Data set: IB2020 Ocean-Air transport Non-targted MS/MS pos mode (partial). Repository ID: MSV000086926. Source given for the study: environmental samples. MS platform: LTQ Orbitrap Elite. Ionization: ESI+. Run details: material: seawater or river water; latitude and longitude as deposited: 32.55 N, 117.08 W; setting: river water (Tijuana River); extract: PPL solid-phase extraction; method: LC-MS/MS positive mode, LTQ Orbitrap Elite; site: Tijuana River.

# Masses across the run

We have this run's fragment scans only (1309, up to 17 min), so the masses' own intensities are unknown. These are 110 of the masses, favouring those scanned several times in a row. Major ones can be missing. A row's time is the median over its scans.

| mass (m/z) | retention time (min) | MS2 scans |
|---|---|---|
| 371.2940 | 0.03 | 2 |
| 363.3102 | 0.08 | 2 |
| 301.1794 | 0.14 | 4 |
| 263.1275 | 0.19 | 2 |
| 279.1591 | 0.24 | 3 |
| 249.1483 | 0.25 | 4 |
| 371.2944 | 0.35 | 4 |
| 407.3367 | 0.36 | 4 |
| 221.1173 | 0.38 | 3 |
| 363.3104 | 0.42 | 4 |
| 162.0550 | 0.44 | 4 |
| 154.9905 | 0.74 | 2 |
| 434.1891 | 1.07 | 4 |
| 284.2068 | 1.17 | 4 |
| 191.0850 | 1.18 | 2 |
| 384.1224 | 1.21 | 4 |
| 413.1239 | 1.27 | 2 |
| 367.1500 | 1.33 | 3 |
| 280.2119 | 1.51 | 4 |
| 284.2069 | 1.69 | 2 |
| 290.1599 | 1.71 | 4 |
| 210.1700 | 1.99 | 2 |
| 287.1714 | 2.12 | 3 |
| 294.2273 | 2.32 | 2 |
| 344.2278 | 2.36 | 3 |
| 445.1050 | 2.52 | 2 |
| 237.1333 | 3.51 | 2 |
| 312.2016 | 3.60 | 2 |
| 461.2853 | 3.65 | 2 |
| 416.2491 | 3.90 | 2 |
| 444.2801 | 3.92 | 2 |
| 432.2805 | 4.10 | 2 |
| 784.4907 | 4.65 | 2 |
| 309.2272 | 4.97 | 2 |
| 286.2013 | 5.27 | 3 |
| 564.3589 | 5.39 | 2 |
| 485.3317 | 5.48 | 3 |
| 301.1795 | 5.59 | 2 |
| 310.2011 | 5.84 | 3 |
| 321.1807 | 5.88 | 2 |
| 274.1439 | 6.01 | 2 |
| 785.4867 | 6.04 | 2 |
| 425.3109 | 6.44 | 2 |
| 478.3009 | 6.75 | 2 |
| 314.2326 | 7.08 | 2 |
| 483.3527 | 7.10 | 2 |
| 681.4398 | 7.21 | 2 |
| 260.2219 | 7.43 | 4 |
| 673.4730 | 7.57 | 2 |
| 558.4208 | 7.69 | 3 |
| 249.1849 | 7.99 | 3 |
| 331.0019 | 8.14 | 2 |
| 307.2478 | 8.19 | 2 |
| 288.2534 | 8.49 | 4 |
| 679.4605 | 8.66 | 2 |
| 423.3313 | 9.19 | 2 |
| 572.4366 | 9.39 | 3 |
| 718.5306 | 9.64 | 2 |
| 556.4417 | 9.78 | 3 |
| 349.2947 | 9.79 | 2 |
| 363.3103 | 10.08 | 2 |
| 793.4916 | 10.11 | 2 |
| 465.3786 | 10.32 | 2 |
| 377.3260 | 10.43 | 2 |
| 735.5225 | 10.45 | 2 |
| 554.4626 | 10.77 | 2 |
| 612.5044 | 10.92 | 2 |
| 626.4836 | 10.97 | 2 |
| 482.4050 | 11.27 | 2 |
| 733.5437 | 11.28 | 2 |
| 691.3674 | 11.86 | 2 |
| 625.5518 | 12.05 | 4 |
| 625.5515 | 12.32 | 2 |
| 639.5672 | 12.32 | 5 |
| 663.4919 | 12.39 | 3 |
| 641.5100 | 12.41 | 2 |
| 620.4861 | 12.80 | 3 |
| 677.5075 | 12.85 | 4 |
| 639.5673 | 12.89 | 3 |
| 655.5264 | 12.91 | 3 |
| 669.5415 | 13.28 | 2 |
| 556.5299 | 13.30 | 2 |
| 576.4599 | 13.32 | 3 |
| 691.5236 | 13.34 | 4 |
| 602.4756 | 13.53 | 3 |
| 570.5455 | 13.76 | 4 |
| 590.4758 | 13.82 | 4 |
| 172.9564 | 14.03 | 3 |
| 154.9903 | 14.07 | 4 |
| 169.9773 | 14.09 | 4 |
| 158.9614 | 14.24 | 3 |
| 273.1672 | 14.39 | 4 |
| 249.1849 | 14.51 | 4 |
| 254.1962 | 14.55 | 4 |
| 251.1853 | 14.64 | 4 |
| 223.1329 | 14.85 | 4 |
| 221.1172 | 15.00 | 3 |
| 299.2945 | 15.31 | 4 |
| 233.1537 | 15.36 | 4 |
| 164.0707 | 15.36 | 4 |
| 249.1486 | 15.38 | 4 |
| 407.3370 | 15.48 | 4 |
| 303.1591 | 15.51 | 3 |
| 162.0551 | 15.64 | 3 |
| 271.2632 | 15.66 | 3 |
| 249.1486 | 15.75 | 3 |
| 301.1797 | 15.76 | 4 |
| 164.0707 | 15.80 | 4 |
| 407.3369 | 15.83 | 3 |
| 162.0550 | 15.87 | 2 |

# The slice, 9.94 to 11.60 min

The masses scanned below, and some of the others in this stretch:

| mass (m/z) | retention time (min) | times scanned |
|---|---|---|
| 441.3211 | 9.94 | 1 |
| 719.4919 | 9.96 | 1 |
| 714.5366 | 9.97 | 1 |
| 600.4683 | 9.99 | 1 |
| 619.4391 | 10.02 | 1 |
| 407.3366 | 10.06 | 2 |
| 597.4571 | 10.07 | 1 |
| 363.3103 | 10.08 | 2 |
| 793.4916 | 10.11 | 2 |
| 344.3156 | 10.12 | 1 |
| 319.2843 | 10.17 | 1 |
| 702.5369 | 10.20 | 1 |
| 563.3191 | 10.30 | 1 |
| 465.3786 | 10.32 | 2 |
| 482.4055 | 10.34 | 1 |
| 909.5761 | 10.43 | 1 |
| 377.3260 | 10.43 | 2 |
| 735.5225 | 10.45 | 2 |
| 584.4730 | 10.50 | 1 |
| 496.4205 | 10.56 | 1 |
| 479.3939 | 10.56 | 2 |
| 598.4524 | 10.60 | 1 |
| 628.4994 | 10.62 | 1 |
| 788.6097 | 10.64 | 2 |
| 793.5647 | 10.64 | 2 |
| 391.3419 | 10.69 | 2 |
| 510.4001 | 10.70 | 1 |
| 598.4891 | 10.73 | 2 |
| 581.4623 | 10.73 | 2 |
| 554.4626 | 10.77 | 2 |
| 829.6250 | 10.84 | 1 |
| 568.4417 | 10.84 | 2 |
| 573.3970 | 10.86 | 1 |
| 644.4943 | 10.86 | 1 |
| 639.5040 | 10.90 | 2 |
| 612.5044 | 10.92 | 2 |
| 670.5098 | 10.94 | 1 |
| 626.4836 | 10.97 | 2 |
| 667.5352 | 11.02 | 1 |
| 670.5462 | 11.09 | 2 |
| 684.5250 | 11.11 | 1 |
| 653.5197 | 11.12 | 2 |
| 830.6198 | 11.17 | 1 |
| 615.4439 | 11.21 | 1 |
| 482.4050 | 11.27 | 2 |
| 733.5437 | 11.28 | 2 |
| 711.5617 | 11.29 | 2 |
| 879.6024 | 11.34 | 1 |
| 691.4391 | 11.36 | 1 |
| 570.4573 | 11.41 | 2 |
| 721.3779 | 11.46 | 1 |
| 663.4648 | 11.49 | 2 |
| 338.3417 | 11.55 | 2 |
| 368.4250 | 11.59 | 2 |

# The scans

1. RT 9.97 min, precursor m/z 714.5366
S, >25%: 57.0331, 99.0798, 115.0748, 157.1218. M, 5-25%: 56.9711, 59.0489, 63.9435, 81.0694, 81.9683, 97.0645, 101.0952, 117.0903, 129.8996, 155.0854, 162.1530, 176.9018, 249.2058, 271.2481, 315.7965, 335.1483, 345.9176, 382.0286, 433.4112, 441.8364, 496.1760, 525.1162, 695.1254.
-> Ion formula probably C36H76NO12+. Confidence 0.57.
Candidates for C36H72O12 [M+NH4]+, with the chance of each: C=CCOCC(C)OCC(C)OCC(C)OCC(C)OCC(C)OCC(C)OCC(C)OCC(C)OCC(C)OCC(C)OCC(C)O (in silico): 0.14; other: 0.86
Assigned peaks: 335.1483 C18H23O6+; 249.2058 C13H29O4+; 157.1218 C9H17O2+; 155.0854 C12H11+; 117.0903 C6H13O2+; 115.0748 C6H11O2+; 101.0952 C6H13O+; 99.0798 C6H11O+; 97.0645 C6H9O+; 81.0694 C6H9+; 59.0489 C3H7O+; 57.0331 C3H5O+

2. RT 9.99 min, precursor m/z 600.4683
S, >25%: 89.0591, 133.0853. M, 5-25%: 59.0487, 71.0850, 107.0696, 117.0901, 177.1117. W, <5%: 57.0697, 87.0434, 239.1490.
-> [M+NH4]+ of C30H62O10; probably Polidocanol, CCCCCCCCCCCCOCCOCCOCCOCCOCCOCCOCCOCCOCCO or a near isomer. Confidence 0.84. Likely class: Organooxygen compounds.
Assigned peaks: 177.1117 C8H17O4+; 133.0853 C6H13O3+; 117.0901 C6H13O2+; 107.0696 C4H11O3+; 89.0591 C4H9O2+; 87.0434 C4H7O2+; 71.0850 C5H11+; 59.0487 C3H7O+; 57.0697 C4H9+

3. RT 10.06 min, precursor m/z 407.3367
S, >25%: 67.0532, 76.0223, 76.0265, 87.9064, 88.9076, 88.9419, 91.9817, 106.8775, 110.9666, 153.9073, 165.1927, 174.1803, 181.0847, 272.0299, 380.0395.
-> The ion is C22H47O6+. A better scan would help confirm this.

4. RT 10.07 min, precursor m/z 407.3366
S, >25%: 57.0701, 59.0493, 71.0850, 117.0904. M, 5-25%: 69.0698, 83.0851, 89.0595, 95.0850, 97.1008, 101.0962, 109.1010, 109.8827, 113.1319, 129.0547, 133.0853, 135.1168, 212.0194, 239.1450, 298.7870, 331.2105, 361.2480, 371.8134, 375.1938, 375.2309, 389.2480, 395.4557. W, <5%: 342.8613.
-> Likely formula C22H46O6 ([M+H]+, ion C22H47O6+). Confidence 0.94. Likely class: Organooxygen compounds.
Assigned peaks: 135.1168 C10H15+; 129.0547 C6H9O3+; 117.0904 C6H13O2+; 113.1319 C8H17+; 109.1010 C8H13+; 101.0962 C6H13O+; 97.1008 C7H13+; 95.0850 C7H11+; 83.0851 C6H11+; 71.0850 C5H11+; 69.0698 C5H9+; 59.0493 C3H7O+; 57.0701 C4H9+

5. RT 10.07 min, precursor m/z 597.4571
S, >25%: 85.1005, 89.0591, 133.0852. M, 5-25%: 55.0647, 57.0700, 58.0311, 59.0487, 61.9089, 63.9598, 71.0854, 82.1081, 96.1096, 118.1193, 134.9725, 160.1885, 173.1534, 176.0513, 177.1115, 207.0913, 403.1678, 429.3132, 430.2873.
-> Tentatively CCCCCCCCCCCCCOCCOCCOCCOCCOCCOCCOCCOCCOCCO or a related isomer (C31H64O10, [M+H]+). Confidence 0.51. Likely class: Organooxygen compounds.
Candidates for C31H64O10 [M+H]+, with the chance of each: CCCCCCCCCCCCCOCCOCCOCCOCCOCCOCCOCCOCCOCCO: 0.14; CCCCCCCCCCOCC(C)OCC(C)OCC(C)OCCOCCOCCOCCOCCOCCO: 0.08; other: 0.78
Assigned peaks: 177.1115 C8H17O4+; 173.1534 C10H21O2+; 133.0852 C6H13O3+; 89.0591 C4H9O2+; 85.1005 C6H13+; 71.0854 C5H11+; 59.0487 C3H7O+; 57.0700 C4H9+

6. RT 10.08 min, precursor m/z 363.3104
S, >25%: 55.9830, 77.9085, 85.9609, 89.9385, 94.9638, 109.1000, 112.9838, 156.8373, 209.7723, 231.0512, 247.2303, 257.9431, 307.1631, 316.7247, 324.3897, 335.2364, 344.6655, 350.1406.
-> The ion is C20H43O5+. A better scan would help confirm this.

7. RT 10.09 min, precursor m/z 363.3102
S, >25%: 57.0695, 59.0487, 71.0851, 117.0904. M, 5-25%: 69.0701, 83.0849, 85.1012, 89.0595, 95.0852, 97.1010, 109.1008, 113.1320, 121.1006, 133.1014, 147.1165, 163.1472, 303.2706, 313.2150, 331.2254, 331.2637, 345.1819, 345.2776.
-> Likely formula C20H42O5 ([M+H]+, ion C20H43O5+). Confidence 0.94. Likely class: Organooxygen compounds.
Candidates for C20H42O5 [M+H]+, with the chance of each: CCCCC(CC)COCC(C)OCC(C)OCC(C)OCC(C)O: 0.16; CCCCCCCCOCC(C)OCC(C)OCC(C)OCC(C)O: 0.14; 3,6,9,12-Tetraoxatetracosan-1-ol, CCCCCCCCCCCCOCCOCCOCCOCCO: 0.07; 2-[2-[2-(2-octoxypropoxy)propoxy]propoxy]propan-1-ol, CCCCCCCCOC(C)COC(C)COC(C)COC(C)CO: 0.04; CCCCC(CC)COC(C)COC(C)COC(C)COC(C)CO: 0.03; other: 0.56
Assigned peaks: 163.1472 C12H19+; 147.1165 C11H15+; 133.1014 C10H13+; 121.1006 C9H13+; 117.0904 C6H13O2+; 113.1320 C8H17+; 109.1008 C8H13+; 97.1010 C7H13+; 95.0852 C7H11+; 85.1012 C6H13+; 83.0849 C6H11+; 71.0851 C5H11+; 69.0701 C5H9+; 59.0487 C3H7O+; 57.0695 C4H9+

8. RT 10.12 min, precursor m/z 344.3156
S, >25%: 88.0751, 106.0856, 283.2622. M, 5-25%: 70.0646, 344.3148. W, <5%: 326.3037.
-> [M+H]+ of C20H41NO3; probably N,N-bis(2-hydroxyethyl)hexadecanamide, CCCCCCCCCCCCCCCC(=O)N(CCO)CCO or a near isomer. Confidence 0.78. Likely class: Fatty Acyls.
Assigned peaks: 344.3148 C20H42NO3+ precursor; 326.3037 C20H40NO2+ (H2O lost); 283.2622 C18H35O2+ (C2H7NO lost); 106.0856 C4H12NO2+; 88.0751 C4H10NO+; 70.0646 C4H8N+

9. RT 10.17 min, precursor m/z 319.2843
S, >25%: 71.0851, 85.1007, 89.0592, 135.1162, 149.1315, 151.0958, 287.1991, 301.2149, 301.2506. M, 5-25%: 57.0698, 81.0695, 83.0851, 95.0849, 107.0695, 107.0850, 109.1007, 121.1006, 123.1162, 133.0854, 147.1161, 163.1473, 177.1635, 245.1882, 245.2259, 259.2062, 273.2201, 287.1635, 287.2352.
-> Likely formula C18H38O4 ([M+H]+, ion C18H39O4+). Confidence 0.77.
Candidates for C18H38O4 [M+H]+, with the chance of each: Triethylene Glycol Monododecyl Ether, CCCCCCCCCCCCOCCOCCOCCO: 0.14; 2-[2-[2-(5-methylundecoxy)ethoxy]ethoxy]ethanol, CCCCCCC(C)CCCCOCCOCCOCCO: 0.08; other: 0.78
Assigned peaks: 163.1473 C12H19+; 151.0958 C6H15O4+ (C12H24 lost); 149.1315 C11H17+; 147.1161 C11H15+; 135.1162 C10H15+; 123.1162 C9H15+; 121.1006 C9H13+; 109.1007 C8H13+; 107.0850 C8H11+; 107.0695 C4H11O3+; 95.0849 C7H11+; 85.1007 C6H13+; 83.0851 C6H11+; 81.0695 C6H9+; 71.0851 C5H11+; 57.0698 C4H9+

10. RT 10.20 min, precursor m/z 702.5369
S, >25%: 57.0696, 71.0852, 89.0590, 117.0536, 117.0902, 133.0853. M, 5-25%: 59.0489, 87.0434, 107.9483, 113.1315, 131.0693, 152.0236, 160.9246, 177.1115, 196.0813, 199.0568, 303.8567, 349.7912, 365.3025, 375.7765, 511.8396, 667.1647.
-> Likely formula C35H72O12 ([M+NH4]+, ion C35H76NO12+). Confidence 0.73.
Candidates for C35H72O12 [M+NH4]+, with the chance of each: CCCCCCCCCCCCCOCCOCCOCCOCCOCCOCCOCCOCCOCCOCCOCCO: 0.43; other: 0.57
Assigned peaks: 365.3025 C23H41O3+; 196.0813 C6H14NO6+; 177.1115 C8H17O4+; 133.0853 C6H13O3+; 131.0693 C6H11O3+; 117.0902 C6H13O2+; 117.0536 C5H9O3+; 113.1315 C8H17+; 89.0590 C4H9O2+; 87.0434 C4H7O2+; 71.0852 C5H11+; 59.0489 C3H7O+; 57.0696 C4H9+

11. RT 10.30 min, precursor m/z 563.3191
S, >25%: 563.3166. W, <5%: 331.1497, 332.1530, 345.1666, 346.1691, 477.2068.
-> Ion formula probably C29H48NaO9+. Another ion of the same compound would help confirm this. Confidence 0.63.
Assigned peaks: 563.3166 C29H48NaO9+ precursor; 477.2068 C23H34NaO9+ (C6H14 lost); 345.1666 C18H26NaO5+; 331.1497 C17H24NaO5+

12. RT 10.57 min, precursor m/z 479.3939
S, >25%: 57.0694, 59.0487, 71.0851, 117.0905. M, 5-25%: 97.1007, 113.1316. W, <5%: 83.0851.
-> The ion is C26H55O7+. Confidence 0.98. Likely class: Organooxygen compounds.
Assigned peaks: 117.0905 C6H13O2+; 113.1316 C8H17+; 97.1007 C7H13+; 83.0851 C6H11+; 71.0851 C5H11+; 59.0487 C3H7O+; 57.0694 C4H9+

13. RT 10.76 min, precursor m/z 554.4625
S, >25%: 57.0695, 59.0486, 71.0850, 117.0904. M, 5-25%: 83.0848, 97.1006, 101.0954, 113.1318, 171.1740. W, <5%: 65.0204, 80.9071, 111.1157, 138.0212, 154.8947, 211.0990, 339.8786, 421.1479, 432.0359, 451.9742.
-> Likely formula C29H60O8 ([M+NH4]+, ion C29H64NO8+). Confidence 0.97. Likely class: Organooxygen compounds.
Candidates for C29H60O8 [M+NH4]+, with the chance of each: CCCCCCCCOCC(C)OCC(C)OCC(C)OCC(C)OCC(C)OCC(C)OCC(C)O (in silico): 0.14; CCCCC(CC)COCC(C)OCC(C)OCC(C)OCC(C)OCC(C)OCC(C)OCC(C)O (in silico): 0.06; other: 0.80
Assigned peaks: 171.1740 C11H23O+; 117.0904 C6H13O2+; 113.1318 C8H17+; 111.1157 C8H15+; 101.0954 C6H13O+; 97.1006 C7H13+; 83.0848 C6H11+; 71.0850 C5H11+; 59.0486 C3H7O+; 57.0695 C4H9+

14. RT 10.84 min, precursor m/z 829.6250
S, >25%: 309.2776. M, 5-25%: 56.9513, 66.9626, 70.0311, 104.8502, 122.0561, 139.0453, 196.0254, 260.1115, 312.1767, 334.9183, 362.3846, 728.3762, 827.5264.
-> Ion formula probably C43H89O14+. Another ion of the same compound would help confirm this.

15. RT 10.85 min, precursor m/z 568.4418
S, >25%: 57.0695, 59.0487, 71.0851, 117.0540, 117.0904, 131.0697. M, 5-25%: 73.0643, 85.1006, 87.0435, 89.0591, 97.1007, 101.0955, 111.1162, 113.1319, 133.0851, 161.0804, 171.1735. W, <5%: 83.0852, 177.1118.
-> Likely formula C29H58O9 ([M+NH4]+, ion C29H62NO9+). Confidence 0.98.
Assigned peaks: 177.1118 C8H17O4+; 171.1735 C11H23O+; 161.0804 C7H13O4+; 133.0851 C6H13O3+; 131.0697 C6H11O3+; 117.0904 C6H13O2+; 117.0540 C5H9O3+; 113.1319 C8H17+; 111.1162 C8H15+; 101.0955 C6H13O+; 97.1007 C7H13+; 89.0591 C4H9O2+; 87.0435 C4H7O2+; 85.1006 C6H13+; 83.0852 C6H11+; 73.0643 C4H9O+; 71.0851 C5H11+; 59.0487 C3H7O+; 57.0695 C4H9+

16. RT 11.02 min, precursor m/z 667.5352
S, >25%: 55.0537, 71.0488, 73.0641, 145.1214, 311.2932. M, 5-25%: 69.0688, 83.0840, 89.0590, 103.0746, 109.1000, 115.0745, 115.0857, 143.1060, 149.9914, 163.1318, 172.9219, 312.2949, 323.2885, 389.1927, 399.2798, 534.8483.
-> Ion formula probably C36H75O10+. Confidence 0.51.
Candidates for C36H74O10 [M+H]+, with the chance of each: OCCCCOCCCCOCCCCOCCCCOCCCCOCCCCOCCCCOCCCCOCCCCO: 0.35; other: 0.65
Assigned peaks: 311.2932 C20H39O2+; 163.1318 C8H19O3+; 145.1214 C8H17O2+; 143.1060 C8H15O2+; 115.0745 C6H11O2+; 109.1000 C8H13+; 103.0746 C5H11O2+; 73.0641 C4H9O+; 71.0488 C4H7O+; 69.0688 C5H9+; 55.0537 C4H7+

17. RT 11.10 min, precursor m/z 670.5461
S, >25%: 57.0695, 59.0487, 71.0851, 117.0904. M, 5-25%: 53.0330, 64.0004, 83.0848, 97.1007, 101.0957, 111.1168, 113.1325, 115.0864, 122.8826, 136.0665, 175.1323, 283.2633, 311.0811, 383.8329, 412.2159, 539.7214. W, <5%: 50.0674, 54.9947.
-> Likely formula C35H72O10 ([M+NH4]+, ion C35H76NO10+). Confidence 0.92. Likely class: Organooxygen compounds.
Candidates for C35H72O10 [M+NH4]+, with the chance of each: CCCCCCCCOCC(C)OCC(C)OCC(C)OCC(C)OCC(C)OCC(C)OCC(C)OCC(C)OCC(C)O (in silico): 0.13; other: 0.87
Assigned peaks: 175.1323 C9H19O3+; 117.0904 C6H13O2+; 113.1325 C8H17+; 111.1168 C8H15+; 101.0957 C6H13O+; 97.1007 C7H13+; 83.0848 C6H11+; 71.0851 C5H11+; 59.0487 C3H7O+; 57.0695 C4H9+

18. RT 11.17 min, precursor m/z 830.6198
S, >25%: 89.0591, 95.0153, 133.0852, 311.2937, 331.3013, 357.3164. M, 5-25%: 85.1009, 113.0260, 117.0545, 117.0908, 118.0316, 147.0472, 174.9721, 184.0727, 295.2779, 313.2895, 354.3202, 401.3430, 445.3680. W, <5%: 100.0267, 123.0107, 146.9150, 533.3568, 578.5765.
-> The ion is C42H88NO14+. A better scan would help confirm this.

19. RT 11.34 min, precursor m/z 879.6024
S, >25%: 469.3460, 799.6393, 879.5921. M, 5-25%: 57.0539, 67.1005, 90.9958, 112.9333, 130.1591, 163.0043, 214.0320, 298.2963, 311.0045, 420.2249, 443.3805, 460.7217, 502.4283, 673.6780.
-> Ion formula probably C44H88NaO15+. Another ion of the same compound would help confirm this.

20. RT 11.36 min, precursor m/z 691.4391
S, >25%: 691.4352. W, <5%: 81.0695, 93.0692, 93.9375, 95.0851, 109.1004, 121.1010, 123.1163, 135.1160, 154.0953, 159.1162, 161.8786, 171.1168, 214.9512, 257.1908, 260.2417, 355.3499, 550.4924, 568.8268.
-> Small ions: 159.1162 C12H15+, 135.1160 C10H15+, 123.1163 C9H15+, 121.1010 C9H13+, 109.1004 C8H13+, 95.0851 C7H11+, 93.0692 C7H9+, 81.0695 C6H9+.

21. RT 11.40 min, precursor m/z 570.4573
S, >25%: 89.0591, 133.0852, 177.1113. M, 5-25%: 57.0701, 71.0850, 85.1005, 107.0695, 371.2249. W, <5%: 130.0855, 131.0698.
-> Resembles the [M+NH4]+ spectrum of Polidocanol (CCCCCCCCCCCCOCCOCCOCCOCCOCCOCCOCCOCCOCCO, m/z 600.4681); the precursor differs by -CH2O. Formula C29H60O9, [M+NH4]+. Treat the relationship as a lead only.
Assigned peaks: 177.1113 C8H17O4+; 133.0852 C6H13O3+; 131.0698 C6H11O3+; 107.0695 C4H11O3+; 89.0591 C4H9O2+; 85.1005 C6H13+; 71.0850 C5H11+; 57.0701 C4H9+

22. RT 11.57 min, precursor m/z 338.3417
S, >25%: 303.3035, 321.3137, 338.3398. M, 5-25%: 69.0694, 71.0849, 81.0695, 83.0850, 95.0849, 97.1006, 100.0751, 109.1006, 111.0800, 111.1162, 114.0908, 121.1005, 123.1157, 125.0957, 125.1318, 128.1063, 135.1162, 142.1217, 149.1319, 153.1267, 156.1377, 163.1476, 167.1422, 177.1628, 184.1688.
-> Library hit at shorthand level: FA 22:1 amide | C22H43NO | [M+H]+. Belongs to fatty acid amide.
Assigned peaks: 338.3398 C22H44NO+ precursor; 321.3137 C22H41O+ (NH3 lost); 303.3035 C22H39+ (H2O + NH3 lost); 184.1688 C11H22NO+ (C11H22 lost); 177.1628 C13H21+; 167.1422 C11H19O+ (C11H25N lost); 163.1476 C12H19+; 156.1377 C9H18NO+ (C13H26 lost); 153.1267 C10H17O+ (C12H27N lost); 149.1319 C11H17+; 142.1217 C8H16NO+ (C14H28 lost); 135.1162 C10H15+; 128.1063 C7H14NO+; 125.1318 C9H17+; 125.0957 C8H13O+; 123.1157 C9H15+; 121.1005 C9H13+; 114.0908 C6H12NO+; 111.1162 C8H15+; 111.0800 C7H11O+; 109.1006 C8H13+; 100.0751 C5H10NO+; 97.1006 C7H13+; 95.0849 C7H11+; 83.0850 C6H11+; 81.0695 C6H9+; 71.0849 C5H11+; 69.0694 C5H9+

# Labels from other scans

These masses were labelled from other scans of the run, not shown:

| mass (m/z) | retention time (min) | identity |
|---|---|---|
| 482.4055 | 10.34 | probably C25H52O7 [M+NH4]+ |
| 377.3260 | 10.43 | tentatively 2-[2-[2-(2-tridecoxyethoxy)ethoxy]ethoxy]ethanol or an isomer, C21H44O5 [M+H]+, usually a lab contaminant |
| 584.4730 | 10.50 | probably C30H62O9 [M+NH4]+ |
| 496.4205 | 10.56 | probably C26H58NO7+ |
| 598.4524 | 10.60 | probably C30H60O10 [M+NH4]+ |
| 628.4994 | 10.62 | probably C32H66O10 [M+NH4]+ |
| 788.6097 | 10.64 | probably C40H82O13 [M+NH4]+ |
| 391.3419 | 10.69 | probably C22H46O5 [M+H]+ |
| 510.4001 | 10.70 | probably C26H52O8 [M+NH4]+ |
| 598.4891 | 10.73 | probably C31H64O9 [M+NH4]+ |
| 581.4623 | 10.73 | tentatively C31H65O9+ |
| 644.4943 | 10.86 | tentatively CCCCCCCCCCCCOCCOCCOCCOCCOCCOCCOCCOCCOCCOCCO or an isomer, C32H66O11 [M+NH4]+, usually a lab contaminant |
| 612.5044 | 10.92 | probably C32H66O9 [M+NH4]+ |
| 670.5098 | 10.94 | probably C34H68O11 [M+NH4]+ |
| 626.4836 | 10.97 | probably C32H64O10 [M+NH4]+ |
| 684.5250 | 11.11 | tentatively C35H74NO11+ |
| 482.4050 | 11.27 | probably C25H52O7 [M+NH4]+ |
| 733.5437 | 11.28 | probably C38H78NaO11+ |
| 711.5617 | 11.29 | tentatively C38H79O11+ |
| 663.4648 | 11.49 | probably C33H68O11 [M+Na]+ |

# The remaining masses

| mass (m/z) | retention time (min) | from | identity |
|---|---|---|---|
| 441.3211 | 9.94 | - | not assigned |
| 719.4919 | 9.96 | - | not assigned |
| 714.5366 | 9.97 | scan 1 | tentatively C36H76NO12+ |
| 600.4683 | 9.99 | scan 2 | likely Polidocanol or an isomer, C30H62O10 [M+NH4]+, usually a lab contaminant |
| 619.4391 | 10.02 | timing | probably [M+Na]+ of the molecule that gives 597.4571 (tentatively CCCCCCCCCCCCCOCCOCCOCCOCCOCCOCCOCCOCCOCCO or an isomer), usually a lab contaminant |
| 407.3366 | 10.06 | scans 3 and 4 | probably C22H46O6 [M+H]+ |
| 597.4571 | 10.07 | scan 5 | tentatively CCCCCCCCCCCCCOCCOCCOCCOCCOCCOCCOCCOCCOCCO or an isomer, C31H64O10 [M+H]+, usually a lab contaminant |
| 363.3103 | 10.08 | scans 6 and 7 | probably C20H42O5 [M+H]+ |
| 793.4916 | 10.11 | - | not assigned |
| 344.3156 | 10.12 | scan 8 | likely N,N-bis(2-hydroxyethyl)hexadecanamide or an isomer, C20H41NO3 [M+H]+, usually a lab contaminant |
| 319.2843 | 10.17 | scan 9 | probably C18H38O4 [M+H]+ |
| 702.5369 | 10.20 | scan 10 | probably C35H72O12 [M+NH4]+ |
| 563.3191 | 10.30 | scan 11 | tentatively C29H48NaO9+ |
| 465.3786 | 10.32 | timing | probably [M+H]+ of the molecule that gives 482.4055 (C25H52O7) |
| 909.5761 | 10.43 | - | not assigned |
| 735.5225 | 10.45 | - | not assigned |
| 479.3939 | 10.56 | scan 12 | C26H55O7+ |
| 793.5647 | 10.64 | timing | probably [M+Na]+ of the molecule that gives 788.6097 (C40H82O13) |
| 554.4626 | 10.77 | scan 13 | probably C29H60O8 [M+NH4]+ |
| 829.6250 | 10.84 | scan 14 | tentatively C43H89O14+ |
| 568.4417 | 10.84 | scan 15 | probably C29H58O9 [M+NH4]+ |
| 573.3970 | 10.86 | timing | probably [M+Na]+ of the molecule that gives 568.4417 (C29H58O9) |
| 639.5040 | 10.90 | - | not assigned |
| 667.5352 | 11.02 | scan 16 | tentatively C36H75O10+ |
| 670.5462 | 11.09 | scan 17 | probably C35H72O10 [M+NH4]+ |
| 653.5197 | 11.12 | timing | probably [M+H]+ of the molecule that gives 670.5462 (C35H72O10) |
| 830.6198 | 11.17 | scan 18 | probably C42H88NO14+ |
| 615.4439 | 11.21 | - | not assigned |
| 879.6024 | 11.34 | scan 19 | tentatively C44H88NaO15+ |
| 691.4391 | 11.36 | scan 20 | not assigned |
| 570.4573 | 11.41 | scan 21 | probably C29H60O9 [M+NH4]+ |
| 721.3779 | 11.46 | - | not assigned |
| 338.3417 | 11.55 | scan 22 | putatively FA 22:1 amide, C22H43NO [M+H]+, usually a lab contaminant |
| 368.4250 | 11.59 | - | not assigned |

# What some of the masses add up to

- At 10.07 min, 2 masses probably come from one molecule, tentatively CCCCCCCCCCCCCOCCOCCOCCOCCOCCOCCOCCOCCOCCO or an isomer (C31H64O10), usually a lab contaminant: 597.4571 [M+H]+ and 619.4391 [M+Na]+.
- At 10.34 min, 2 masses probably come from one molecule, C25H52O7: 482.4055 [M+NH4]+ and 465.3786 [M+H]+.
- At 10.64 min, 2 masses probably come from one molecule, C40H82O13: 788.6097 [M+NH4]+ and 793.5647 [M+Na]+.
- At 10.84 min, 2 masses probably come from one molecule, C29H58O9: 568.4417 [M+NH4]+ and 573.3970 [M+Na]+.
- At 11.09 min, 2 masses probably come from one molecule, C35H72O10: 670.5462 [M+NH4]+ and 653.5197 [M+H]+.